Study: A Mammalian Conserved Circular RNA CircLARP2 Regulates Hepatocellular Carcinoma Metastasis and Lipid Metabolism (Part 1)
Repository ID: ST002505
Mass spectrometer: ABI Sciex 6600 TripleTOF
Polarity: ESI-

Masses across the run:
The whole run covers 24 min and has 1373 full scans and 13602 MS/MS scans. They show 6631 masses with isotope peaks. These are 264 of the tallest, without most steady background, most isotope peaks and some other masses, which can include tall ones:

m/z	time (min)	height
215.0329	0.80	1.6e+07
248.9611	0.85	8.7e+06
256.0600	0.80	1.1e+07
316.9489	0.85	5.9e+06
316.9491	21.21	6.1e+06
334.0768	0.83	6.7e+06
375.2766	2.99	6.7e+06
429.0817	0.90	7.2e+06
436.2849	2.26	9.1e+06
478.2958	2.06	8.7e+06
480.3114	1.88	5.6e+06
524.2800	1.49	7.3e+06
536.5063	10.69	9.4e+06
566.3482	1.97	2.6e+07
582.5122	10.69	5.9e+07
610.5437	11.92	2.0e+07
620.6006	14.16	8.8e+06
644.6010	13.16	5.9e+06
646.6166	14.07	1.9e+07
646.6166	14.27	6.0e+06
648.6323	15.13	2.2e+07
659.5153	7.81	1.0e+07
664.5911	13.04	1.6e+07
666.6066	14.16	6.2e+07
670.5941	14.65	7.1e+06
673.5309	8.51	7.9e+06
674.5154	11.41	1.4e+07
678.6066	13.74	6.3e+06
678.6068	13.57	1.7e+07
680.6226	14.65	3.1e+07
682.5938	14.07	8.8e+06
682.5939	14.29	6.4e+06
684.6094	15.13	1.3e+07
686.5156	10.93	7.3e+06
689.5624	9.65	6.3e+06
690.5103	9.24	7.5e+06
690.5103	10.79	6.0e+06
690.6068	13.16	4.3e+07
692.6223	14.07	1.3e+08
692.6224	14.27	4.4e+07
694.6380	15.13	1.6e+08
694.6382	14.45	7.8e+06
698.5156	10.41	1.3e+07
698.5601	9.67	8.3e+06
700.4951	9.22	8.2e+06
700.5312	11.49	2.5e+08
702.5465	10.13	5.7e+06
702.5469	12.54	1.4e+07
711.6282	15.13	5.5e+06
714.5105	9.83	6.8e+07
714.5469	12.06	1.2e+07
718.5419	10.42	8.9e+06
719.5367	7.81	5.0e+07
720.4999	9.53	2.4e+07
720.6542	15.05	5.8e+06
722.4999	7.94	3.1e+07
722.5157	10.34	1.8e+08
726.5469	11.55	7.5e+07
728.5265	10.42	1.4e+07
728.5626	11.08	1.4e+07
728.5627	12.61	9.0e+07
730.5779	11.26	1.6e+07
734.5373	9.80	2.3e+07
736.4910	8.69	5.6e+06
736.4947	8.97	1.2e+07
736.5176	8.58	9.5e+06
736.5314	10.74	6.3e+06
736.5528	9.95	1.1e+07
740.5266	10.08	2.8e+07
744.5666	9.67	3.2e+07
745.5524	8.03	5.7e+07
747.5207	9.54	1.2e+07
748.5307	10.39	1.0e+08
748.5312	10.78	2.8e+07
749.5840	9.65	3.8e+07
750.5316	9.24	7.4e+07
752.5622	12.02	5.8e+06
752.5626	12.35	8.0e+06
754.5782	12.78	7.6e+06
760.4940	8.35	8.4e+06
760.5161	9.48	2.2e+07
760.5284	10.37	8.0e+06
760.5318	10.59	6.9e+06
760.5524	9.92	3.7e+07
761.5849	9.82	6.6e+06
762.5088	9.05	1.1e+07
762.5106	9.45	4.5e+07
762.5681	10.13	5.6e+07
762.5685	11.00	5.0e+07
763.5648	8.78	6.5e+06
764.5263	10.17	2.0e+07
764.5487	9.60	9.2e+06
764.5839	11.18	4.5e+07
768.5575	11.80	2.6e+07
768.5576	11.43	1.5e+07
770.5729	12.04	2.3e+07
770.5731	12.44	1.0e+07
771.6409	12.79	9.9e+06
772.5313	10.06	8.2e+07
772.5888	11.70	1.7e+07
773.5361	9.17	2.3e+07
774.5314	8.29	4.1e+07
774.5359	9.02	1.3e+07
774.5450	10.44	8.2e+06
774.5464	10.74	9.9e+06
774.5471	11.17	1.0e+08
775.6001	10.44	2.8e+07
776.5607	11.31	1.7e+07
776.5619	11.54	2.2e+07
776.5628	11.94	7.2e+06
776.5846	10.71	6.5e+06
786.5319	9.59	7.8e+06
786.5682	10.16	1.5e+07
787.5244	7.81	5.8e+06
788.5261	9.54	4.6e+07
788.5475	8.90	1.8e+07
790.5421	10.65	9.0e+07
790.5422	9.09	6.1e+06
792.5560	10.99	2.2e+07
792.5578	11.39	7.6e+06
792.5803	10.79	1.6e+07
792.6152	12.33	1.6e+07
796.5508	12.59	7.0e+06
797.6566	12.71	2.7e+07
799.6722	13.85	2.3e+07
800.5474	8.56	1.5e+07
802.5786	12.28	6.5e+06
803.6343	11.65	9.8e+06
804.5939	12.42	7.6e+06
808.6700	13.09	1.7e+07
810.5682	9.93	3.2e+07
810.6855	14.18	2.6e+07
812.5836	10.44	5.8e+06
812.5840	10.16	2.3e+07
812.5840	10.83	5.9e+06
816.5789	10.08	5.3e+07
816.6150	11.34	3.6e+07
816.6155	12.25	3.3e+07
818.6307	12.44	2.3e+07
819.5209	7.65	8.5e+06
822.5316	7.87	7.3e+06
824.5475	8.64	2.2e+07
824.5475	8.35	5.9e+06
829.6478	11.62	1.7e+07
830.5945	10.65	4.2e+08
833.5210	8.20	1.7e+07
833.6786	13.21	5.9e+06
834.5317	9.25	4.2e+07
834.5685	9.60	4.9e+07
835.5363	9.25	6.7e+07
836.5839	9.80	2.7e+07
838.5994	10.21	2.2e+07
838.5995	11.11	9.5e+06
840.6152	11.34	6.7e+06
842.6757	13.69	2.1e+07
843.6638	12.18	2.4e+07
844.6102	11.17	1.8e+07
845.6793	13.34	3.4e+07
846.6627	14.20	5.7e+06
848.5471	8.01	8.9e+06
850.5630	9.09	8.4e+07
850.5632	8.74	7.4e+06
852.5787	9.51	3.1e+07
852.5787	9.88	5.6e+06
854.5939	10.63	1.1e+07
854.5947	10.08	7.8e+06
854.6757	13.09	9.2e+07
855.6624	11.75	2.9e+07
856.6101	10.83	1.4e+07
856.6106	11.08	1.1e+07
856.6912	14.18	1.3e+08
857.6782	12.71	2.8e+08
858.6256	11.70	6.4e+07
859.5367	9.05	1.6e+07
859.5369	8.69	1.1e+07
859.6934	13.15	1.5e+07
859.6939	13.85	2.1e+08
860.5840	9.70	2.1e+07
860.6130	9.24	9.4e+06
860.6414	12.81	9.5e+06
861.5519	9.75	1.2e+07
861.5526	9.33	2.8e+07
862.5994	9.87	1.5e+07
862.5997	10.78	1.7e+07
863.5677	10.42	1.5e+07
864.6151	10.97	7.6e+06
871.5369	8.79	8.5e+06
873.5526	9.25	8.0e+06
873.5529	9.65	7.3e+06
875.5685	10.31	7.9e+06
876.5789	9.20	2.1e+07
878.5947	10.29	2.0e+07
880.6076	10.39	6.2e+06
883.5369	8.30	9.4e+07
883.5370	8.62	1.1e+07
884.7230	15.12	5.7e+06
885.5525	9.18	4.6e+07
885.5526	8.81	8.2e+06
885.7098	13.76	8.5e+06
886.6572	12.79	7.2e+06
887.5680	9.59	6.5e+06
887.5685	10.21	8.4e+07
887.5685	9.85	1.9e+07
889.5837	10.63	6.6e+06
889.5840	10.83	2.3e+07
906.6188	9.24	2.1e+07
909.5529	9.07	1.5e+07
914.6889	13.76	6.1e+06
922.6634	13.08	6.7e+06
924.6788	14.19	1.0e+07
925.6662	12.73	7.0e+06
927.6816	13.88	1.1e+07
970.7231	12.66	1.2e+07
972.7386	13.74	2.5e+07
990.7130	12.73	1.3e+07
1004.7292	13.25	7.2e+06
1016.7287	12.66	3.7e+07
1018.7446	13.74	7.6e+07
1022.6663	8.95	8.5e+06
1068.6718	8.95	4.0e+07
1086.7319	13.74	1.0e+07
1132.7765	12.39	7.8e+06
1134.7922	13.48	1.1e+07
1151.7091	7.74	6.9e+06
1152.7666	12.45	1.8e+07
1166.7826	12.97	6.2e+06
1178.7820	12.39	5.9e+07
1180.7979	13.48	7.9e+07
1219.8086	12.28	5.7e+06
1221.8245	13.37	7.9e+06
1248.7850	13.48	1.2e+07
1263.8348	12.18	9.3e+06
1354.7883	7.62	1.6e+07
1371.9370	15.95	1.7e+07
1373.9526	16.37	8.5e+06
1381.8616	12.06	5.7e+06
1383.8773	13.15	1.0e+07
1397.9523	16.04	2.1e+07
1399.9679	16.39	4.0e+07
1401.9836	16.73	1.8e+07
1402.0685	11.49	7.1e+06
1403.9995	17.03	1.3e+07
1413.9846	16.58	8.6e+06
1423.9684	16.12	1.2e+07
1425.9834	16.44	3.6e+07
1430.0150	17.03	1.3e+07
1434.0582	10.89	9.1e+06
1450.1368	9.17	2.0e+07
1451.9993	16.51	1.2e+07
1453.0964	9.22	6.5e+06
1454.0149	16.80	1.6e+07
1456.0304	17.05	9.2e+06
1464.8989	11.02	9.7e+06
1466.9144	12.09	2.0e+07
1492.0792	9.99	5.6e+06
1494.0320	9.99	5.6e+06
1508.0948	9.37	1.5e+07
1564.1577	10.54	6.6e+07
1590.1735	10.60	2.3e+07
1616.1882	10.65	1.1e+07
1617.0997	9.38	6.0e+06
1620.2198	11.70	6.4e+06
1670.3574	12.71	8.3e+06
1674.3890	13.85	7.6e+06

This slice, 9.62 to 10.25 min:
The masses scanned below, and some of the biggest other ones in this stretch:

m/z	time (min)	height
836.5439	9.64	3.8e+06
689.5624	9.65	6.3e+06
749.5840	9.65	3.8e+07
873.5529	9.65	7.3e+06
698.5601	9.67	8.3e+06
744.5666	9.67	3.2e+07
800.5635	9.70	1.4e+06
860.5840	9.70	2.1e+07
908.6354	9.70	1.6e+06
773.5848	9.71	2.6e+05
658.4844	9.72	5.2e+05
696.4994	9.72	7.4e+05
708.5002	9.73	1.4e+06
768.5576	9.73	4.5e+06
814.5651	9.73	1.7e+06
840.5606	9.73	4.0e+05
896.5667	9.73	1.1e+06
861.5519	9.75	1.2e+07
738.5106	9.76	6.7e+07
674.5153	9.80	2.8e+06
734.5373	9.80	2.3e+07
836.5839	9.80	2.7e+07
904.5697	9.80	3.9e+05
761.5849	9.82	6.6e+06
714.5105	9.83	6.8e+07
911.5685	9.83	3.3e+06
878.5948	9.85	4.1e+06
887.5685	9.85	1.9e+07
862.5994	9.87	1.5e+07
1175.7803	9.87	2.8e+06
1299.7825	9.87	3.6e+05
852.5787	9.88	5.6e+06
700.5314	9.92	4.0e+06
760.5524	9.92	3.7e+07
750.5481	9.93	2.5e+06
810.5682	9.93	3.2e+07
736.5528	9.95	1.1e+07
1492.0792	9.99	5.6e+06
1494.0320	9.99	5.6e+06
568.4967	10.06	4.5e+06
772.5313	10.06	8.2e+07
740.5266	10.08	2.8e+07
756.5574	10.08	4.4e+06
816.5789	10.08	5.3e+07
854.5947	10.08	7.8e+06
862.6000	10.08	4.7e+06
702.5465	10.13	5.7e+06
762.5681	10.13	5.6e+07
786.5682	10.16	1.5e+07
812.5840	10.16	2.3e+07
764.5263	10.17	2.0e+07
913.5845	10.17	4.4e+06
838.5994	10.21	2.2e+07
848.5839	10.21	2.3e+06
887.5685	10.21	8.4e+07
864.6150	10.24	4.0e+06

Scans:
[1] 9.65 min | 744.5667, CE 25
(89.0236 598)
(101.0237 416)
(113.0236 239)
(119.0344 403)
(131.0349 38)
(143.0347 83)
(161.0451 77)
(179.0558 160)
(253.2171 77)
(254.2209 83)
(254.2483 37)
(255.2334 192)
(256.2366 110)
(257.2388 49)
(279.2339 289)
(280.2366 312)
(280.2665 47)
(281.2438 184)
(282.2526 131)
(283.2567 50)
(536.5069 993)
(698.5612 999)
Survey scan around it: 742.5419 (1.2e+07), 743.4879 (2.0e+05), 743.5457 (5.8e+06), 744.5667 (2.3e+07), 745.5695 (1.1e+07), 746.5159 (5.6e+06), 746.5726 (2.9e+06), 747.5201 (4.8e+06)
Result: Ion formula C41H78NO10-; adduct and structure open.
Peak formulas, by exact mass:
  m/z 698.5612 C40H76NO8-
  m/z 536.5069 C34H66NO3-
  m/z 279.2339 C18H31O2-
  m/z 255.2334 C16H31O2-
  m/z 253.2171 C16H29O2-
  m/z 179.0558 C6H11O6-
  m/z 161.0451 C6H9O5-
  m/z 143.0347 C6H7O4-
  m/z 119.0344 C4H7O4-

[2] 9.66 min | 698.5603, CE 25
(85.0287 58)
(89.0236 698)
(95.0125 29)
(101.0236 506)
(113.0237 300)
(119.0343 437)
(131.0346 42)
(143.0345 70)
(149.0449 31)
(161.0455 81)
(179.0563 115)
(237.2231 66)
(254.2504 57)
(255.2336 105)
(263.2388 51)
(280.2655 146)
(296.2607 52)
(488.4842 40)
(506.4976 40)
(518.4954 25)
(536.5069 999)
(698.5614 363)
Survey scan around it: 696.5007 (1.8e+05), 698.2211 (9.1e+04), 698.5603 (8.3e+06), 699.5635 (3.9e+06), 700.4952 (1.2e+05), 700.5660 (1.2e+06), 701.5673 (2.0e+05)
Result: Appears at about the same time as scan 1, which has this ion among its fragments, so it may be a piece formed before the scan. From this scan alone: C40H76NO8-; most likely C40H77NO8 as [M-H]-. No structure assigned. Class: Sphingolipids.
Peak formulas, by exact mass:
  m/z 698.5614 precursor
  m/z 536.5069 C34H66NO3-
  m/z 488.4842 C33H62NO-
  m/z 296.2607 C18H34NO2-
  m/z 280.2655 C18H34NO-
  m/z 263.2388 C18H31O-
  m/z 255.2336 C16H31O2-
  m/z 254.2504 C16H32NO-
  m/z 237.2231 C16H29O-
  m/z 179.0563 C6H11O6-
  m/z 161.0455 C6H9O5-
  m/z 143.0345 C6H7O4-
  m/z 131.0346 C5H7O4-
  m/z 119.0343 C4H7O4-

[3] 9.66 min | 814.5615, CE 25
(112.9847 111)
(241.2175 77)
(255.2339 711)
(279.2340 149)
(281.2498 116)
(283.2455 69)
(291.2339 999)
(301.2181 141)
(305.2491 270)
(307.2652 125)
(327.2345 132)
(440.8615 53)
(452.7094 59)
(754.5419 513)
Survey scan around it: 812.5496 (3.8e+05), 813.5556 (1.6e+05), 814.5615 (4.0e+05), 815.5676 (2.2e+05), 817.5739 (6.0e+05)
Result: Fragments are those of a phosphatidylcholine. Mass fits PC 16:0_19:3, C43H80NO8P, as [M+HCOO]-.
Peak formulas, by exact mass:
  m/z 754.5419 C42H77NO8P-
  m/z 327.2345 C22H31O2-
  m/z 307.2652 C20H35O2-
  m/z 305.2491 C20H33O2-
  m/z 301.2181 C20H29O2-
  m/z 291.2339 C19H31O2-
  m/z 281.2498 C18H33O2-
  m/z 279.2340 C18H31O2-
  m/z 255.2339 C16H31O2-
  m/z 241.2175 C15H29O2-

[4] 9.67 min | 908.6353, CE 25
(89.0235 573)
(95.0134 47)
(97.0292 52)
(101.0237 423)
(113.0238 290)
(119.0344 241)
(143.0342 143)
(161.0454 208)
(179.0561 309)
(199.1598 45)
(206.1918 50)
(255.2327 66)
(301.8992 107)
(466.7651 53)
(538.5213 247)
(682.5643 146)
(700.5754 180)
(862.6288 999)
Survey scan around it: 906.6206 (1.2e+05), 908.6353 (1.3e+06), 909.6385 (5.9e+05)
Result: Ion formula C47H90NO15-; adduct and structure open. Class: Sphingolipids.
Peak formulas, by exact mass:
  m/z 862.6288 C46H88NO13-
  m/z 700.5754 C40H78NO8-
  m/z 682.5643 C40H76NO7-
  m/z 538.5213 C34H68NO3-
  m/z 255.2327 C16H31O2-
  m/z 206.1918 C14H24N-
  m/z 179.0561 C6H11O6-
  m/z 161.0454 C6H9O5-
  m/z 119.0344 C4H7O4-
  m/z 113.0238 C5H5O3-
  m/z 97.0292 C5H5O2-
  m/z 95.0134 C5H3O2-

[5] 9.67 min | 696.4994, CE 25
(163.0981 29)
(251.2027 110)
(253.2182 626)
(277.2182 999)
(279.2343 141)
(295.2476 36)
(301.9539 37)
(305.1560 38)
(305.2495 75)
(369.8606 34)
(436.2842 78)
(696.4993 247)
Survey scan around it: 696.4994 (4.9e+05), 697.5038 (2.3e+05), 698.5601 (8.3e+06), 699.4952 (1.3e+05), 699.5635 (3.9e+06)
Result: C39H71NO7P-; most likely C39H72NO7P as [M-H]-. No structure assigned. Class: Glycerophospholipids.
Peak formulas, by exact mass:
  m/z 696.4993 precursor
  m/z 436.2842 C21H43NO6P-
  m/z 305.2495 C20H33O2-
  m/z 279.2343 C18H31O2-
  m/z 277.2182 C18H29O2-
  m/z 253.2182 C16H29O2-
  m/z 251.2027 C16H27O2-

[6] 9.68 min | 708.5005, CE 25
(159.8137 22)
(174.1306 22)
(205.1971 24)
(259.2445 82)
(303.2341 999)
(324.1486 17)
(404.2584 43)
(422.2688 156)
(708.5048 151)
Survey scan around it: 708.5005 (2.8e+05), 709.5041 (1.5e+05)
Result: C40H71NO7P-; most likely C40H72NO7P as [M-H]-. No structure assigned. Class: Glycerophospholipids.
Peak formulas, by exact mass:
  m/z 708.5048 precursor
  m/z 422.2688 C20H41NO6P-
  m/z 404.2584 C20H39NO5P-
  m/z 303.2341 C20H31O2-
  m/z 259.2445 C19H31-

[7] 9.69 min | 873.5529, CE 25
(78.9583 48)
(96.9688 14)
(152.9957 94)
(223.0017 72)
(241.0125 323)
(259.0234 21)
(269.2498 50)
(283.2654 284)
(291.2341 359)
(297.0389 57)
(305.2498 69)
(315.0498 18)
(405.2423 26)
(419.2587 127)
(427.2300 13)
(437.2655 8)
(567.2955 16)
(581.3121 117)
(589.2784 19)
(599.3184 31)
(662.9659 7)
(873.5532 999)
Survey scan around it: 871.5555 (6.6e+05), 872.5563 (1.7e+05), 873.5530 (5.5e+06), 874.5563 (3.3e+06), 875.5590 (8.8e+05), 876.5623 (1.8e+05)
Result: Level 3: PI 18:0_19:3 | C46H83O13P | [M-H]-.
Peak formulas, by exact mass:
  m/z 873.5532 precursor
  m/z 589.2784 C28H46O11P-
  m/z 581.3121 C27H50O11P-
  m/z 567.2955 C26H48O11P-
  m/z 419.2587 C21H40O6P-
  m/z 405.2423 C20H38O6P-
  m/z 315.0498 C9H16O10P-
  m/z 305.2498 C20H33O2-
  m/z 297.0389 C9H14O9P-
  m/z 291.2341 C19H31O2-
  m/z 283.2654 C18H35O2-
  m/z 269.2498 C17H33O2-
  m/z 259.0234 C6H12O9P-
  m/z 241.0125 C6H10O8P-
  m/z 223.0017 C6H8O7P-
  m/z 152.9957 C3H6O5P-
  m/z 78.9583 O3P-

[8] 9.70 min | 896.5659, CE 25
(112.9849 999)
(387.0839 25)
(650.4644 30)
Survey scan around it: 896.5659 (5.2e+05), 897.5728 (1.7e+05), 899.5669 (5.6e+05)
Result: Best ion formula, uncertain: C48H83NO12P-. Another ion of the same compound would help confirm this. Much of the strong signal is not assigned to this ion.

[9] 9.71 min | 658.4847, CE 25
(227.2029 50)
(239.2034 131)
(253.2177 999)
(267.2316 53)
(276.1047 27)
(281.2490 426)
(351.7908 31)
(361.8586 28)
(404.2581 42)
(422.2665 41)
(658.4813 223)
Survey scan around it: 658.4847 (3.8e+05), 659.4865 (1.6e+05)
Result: C36H69NO7P-; most likely C36H70NO7P as [M-H]-. No structure assigned. Class: Glycerophospholipids.
Peak formulas, by exact mass:
  m/z 658.4813 precursor
  m/z 404.2581 C20H39NO5P-
  m/z 281.2490 C18H33O2-
  m/z 253.2177 C16H29O2-
  m/z 227.2029 C14H27O2-

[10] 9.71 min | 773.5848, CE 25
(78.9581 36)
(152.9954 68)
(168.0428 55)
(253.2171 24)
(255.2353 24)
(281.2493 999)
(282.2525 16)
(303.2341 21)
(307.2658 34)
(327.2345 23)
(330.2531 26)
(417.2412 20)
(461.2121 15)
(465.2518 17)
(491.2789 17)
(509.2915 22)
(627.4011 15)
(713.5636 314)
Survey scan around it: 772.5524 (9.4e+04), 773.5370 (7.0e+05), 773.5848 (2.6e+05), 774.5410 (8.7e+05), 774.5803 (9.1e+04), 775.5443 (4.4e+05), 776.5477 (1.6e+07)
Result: C42H82N2O8P-; most likely C41H81N2O6P as [M+HCOO]-. No structure assigned. Class: Sphingolipids.
Peak formulas, by exact mass:
  m/z 713.5636 C40H78N2O6P-
  m/z 281.2493 C18H33O2-
  m/z 168.0428 C4H11NO4P-

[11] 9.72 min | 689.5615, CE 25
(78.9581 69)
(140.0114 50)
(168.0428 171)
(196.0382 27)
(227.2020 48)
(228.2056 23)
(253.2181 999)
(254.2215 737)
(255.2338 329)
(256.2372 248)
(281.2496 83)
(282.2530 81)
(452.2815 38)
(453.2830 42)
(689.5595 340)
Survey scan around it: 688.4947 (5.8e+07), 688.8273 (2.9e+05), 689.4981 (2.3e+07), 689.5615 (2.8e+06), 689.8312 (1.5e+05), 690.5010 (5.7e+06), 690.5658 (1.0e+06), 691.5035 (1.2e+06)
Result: Ion formula C38H78N2O6P-; adduct and structure open. Another ion of the same compound would help confirm this.
Peak formulas, by exact mass:
  m/z 689.5595 precursor
  m/z 281.2496 C18H33O2-
  m/z 255.2338 C16H31O2-
  m/z 253.2181 C16H29O2-
  m/z 227.2020 C14H27O2-
  m/z 168.0428 C4H11NO4P-
  m/z 140.0114 C2H7NO4P-

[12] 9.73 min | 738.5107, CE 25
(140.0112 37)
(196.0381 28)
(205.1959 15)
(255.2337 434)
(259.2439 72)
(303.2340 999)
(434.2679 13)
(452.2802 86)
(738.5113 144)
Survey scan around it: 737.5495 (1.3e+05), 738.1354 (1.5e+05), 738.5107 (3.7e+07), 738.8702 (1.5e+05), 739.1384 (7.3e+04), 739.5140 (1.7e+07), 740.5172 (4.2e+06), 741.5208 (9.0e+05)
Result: The fragments point to phosphatidylethanolamine: PE 16:0_20:4, C41H74NO8P, [M-H]-.
Peak formulas, by exact mass:
  m/z 738.5113 precursor
  m/z 452.2802 C21H43NO7P-
  m/z 303.2340 C20H31O2-
  m/z 259.2439 C19H31-
  m/z 255.2337 C16H31O2-

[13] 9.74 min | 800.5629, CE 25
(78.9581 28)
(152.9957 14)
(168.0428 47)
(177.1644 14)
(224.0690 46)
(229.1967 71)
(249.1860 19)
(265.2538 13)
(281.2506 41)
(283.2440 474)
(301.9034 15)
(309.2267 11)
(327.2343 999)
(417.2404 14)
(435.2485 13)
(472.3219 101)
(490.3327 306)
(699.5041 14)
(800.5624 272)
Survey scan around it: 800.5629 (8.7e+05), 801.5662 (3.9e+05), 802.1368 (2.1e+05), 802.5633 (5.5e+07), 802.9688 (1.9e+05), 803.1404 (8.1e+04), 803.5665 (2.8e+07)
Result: C47H79NO7P-; most likely C47H80NO7P as [M-H]-. No structure assigned. Class: Glycerophospholipids.
Peak formulas, by exact mass:
  m/z 800.5624 precursor
  m/z 472.3219 C25H47NO5P-
  m/z 327.2343 C22H31O2-
  m/z 283.2440 C21H31-
  m/z 229.1967 C17H25-
  m/z 224.0690 C7H15NO5P-
  m/z 168.0428 C4H11NO4P-

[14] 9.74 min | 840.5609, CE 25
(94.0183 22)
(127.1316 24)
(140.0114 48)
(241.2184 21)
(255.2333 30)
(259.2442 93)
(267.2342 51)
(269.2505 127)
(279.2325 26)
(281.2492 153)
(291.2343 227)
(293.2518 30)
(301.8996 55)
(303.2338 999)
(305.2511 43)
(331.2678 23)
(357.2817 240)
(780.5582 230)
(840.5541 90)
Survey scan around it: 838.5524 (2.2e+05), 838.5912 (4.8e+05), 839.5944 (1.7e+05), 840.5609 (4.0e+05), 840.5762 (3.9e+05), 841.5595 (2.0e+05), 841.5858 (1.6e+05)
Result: Lipid: PE 20:4_24:5 (C49H80NO8P, [M-H]-).
Peak formulas, by exact mass:
  m/z 840.5541 precursor
  m/z 357.2817 C24H37O2-
  m/z 303.2338 C20H31O2-
  m/z 291.2343 C19H31O2-
  m/z 281.2492 C18H33O2-
  m/z 267.2342 C17H31O2-
  m/z 259.2442 C19H31-
  m/z 140.0114 C2H7NO4P-

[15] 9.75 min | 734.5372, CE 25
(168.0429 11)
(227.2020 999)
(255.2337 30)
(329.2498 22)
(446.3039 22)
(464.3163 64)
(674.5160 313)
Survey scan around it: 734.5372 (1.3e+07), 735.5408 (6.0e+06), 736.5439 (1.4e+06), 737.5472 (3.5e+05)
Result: Tentatively the lipid PC O-30:1 (C38H76NO7P, [M+HCOO]-).
Peak formulas, by exact mass:
  m/z 674.5160 C37H73NO7P-
  m/z 464.3163 C23H47NO6P-
  m/z 227.2020 C14H27O2-

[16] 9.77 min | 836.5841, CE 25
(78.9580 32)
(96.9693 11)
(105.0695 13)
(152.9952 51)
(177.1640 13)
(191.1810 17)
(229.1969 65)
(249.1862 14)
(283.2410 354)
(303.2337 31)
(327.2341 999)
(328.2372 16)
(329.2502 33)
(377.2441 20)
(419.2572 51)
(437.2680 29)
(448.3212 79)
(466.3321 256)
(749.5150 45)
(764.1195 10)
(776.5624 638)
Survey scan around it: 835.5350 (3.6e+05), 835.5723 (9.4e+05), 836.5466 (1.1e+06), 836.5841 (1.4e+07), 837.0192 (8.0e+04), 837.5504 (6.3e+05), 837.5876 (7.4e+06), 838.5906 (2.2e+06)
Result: Tentatively the lipid PC O-38:6 (C46H82NO7P, [M+HCOO]-).
Peak formulas, by exact mass:
  m/z 776.5624 C45H79NO7P-
  m/z 749.5150 C43H74O8P-
  m/z 466.3321 C23H49NO6P-
  m/z 448.3212 C23H47NO5P-
  m/z 419.2572 C21H40O6P-
  m/z 327.2341 C22H31O2-
  m/z 229.1969 C17H25-

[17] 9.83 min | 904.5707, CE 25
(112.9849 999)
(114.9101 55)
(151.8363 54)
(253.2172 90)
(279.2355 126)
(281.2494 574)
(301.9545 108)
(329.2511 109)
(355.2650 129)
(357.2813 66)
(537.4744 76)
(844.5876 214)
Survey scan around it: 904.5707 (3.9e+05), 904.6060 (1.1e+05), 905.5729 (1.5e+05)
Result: Comes out with scan 16, and together they fit one molecule, C46H82NO7P, as [M+HCOO]- there and [M+HCOO+HCOONa]- here. That would make the ion C48H84NNaO11P-.

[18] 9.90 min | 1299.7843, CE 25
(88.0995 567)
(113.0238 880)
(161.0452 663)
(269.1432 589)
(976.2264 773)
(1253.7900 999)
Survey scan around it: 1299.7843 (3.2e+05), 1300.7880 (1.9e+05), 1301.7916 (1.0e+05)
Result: Best ion formula, uncertain: C63H115N2O25-.

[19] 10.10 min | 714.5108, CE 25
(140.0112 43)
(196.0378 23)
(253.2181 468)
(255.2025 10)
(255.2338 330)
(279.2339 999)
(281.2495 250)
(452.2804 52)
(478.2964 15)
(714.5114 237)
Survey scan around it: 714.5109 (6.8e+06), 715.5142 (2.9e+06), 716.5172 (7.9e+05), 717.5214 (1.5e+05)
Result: Lipid: PE 34:2 (C39H74NO8P, [M-H]-).
Peak formulas, by exact mass:
  m/z 714.5114 precursor
  m/z 452.2804 C21H43NO7P-
  m/z 281.2495 C18H33O2-
  m/z 279.2339 C18H31O2-
  m/z 255.2338 C16H31O2-
  m/z 253.2181 C16H29O2-

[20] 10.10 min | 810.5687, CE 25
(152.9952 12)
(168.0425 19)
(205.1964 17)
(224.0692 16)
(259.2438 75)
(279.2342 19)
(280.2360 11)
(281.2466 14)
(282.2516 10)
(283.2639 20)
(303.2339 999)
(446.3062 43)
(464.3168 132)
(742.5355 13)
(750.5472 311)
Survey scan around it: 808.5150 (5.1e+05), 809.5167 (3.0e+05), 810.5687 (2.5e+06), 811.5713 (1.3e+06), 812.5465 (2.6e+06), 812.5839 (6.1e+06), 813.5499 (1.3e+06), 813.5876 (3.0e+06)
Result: C45H81NO9P-; most likely C44H80NO7P as [M+HCOO]-. No structure assigned. Class: Glycerophospholipids.
Peak formulas, by exact mass:
  m/z 750.5472 C43H77NO7P-
  m/z 464.3168 C23H47NO6P-
  m/z 446.3062 C23H45NO5P-
  m/z 303.2339 C20H31O2-
  m/z 259.2438 C19H31-

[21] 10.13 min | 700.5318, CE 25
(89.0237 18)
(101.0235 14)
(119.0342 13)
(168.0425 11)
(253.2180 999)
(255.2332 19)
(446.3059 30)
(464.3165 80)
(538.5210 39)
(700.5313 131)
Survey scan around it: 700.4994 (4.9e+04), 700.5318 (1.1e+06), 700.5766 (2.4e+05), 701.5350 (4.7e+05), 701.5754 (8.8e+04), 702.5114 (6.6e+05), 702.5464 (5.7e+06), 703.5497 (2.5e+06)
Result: C39H75NO7P-; most likely C39H76NO7P as [M-H]-. No structure assigned. Class: Glycerophospholipids.
Peak formulas, by exact mass:
  m/z 700.5313 precursor
  m/z 464.3165 C23H47NO6P-
  m/z 253.2180 C16H29O2-

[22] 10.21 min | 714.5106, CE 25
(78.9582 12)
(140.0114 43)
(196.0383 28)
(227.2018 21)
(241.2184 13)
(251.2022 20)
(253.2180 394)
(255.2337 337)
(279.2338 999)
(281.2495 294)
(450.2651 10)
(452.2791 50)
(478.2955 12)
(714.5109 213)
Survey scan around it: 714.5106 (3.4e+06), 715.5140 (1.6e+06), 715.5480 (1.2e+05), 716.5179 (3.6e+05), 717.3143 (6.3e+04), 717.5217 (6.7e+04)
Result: Lipid: PE 34:2 (C39H74NO8P, [M-H]-).
Peak formulas, by exact mass:
  m/z 714.5109 precursor
  m/z 452.2791 C21H43NO7P-
  m/z 281.2495 C18H33O2-
  m/z 279.2338 C18H31O2-
  m/z 255.2337 C16H31O2-
  m/z 253.2180 C16H29O2-
  m/z 140.0114 C2H7NO4P-

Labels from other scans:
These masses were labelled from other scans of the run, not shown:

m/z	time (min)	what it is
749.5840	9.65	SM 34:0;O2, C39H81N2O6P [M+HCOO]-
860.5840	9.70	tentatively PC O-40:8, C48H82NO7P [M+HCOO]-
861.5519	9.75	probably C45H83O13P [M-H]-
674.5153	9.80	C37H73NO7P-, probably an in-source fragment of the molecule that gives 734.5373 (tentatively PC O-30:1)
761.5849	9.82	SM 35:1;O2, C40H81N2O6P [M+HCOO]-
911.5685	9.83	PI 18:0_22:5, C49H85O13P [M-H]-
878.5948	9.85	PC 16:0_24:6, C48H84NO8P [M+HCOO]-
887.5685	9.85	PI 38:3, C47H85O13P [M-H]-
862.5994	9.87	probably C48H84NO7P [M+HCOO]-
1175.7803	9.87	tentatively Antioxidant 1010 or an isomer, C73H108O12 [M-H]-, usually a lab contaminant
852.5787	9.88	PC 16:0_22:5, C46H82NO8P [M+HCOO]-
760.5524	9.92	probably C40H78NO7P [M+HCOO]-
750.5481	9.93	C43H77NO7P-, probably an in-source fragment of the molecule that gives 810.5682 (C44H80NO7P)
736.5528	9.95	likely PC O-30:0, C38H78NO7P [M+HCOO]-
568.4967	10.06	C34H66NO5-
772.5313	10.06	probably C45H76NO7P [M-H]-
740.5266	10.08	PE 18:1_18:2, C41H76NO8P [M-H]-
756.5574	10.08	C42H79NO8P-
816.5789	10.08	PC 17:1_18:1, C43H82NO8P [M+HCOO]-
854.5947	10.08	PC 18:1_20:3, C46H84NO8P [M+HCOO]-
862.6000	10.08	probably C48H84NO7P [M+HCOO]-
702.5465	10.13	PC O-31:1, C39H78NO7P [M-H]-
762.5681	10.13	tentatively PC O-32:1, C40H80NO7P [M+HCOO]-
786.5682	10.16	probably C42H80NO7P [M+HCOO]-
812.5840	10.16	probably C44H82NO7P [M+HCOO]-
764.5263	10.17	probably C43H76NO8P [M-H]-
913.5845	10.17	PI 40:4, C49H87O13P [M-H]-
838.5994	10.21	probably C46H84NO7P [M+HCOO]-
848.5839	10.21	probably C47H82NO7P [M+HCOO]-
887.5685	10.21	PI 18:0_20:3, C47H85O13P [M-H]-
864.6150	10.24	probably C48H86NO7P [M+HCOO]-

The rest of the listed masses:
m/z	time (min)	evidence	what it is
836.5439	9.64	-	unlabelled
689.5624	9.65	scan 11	probably C38H78N2O6P-
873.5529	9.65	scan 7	PI 18:0_19:3, C46H83O13P [M-H]-
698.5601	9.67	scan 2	probably C40H77NO8 [M-H]-
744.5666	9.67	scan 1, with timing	probably [M+HCOO]- of the molecule that gives 698.5601 (C40H77NO8)
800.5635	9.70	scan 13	probably C47H80NO7P [M-H]-
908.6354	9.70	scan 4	C47H90NO15-
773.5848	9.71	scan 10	probably C41H81N2O6P [M+HCOO]-
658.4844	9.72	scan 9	probably C36H70NO7P [M-H]-
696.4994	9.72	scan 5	probably C39H72NO7P [M-H]-
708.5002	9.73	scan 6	probably C40H72NO7P [M-H]-
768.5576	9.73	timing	probably [M-H]- of the molecule that gives 814.5651 (PC 16:0_19:3)
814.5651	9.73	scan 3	PC 16:0_19:3, C43H80NO8P [M+HCOO]-
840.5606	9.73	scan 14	PE 20:4_24:5, C49H80NO8P [M-H]-
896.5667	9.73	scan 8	tentatively C48H83NO12P- (the spectrum may be mixed)
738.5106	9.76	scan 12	PE 16:0_20:4, C41H74NO8P [M-H]-
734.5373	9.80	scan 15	tentatively PC O-30:1, C38H76NO7P [M+HCOO]-
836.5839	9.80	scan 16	tentatively PC O-38:6, C46H82NO7P [M+HCOO]-
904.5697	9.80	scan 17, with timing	probably [M+HCOO+HCOONa]- of the molecule that gives 836.5839 (tentatively PC O-38:6)
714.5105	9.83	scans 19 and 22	PE 34:2, C39H74NO8P [M-H]-
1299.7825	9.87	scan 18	tentatively C63H115N2O25-
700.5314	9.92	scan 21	probably C39H76NO7P [M-H]-
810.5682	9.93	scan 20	probably C44H80NO7P [M+HCOO]-
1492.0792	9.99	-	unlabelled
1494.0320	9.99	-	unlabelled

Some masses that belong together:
- At 9.67 min, 2 masses probably come from one molecule, C40H77NO8: 698.5601 [M-H]- and 744.5666 [M+HCOO]-.
- At 9.73 min, 2 masses probably come from one molecule, PC 16:0_19:3 (C43H80NO8P): 814.5651 [M+HCOO]- and 768.5576 [M-H]-.
- At 9.80 min, 2 masses probably come from one molecule, tentatively PC O-38:6 (C46H82NO7P): 836.5839 [M+HCOO]- and 904.5697 [M+HCOO+HCOONa]-.
- At 9.80 min, 2 masses probably come from one molecule, tentatively PC O-30:1 (C38H76NO7P): 734.5373 [M+HCOO]- and 674.5153 fragment.
- At 9.93 min, 2 masses probably come from one molecule, C44H80NO7P: 810.5682 [M+HCOO]- and 750.5481 fragment.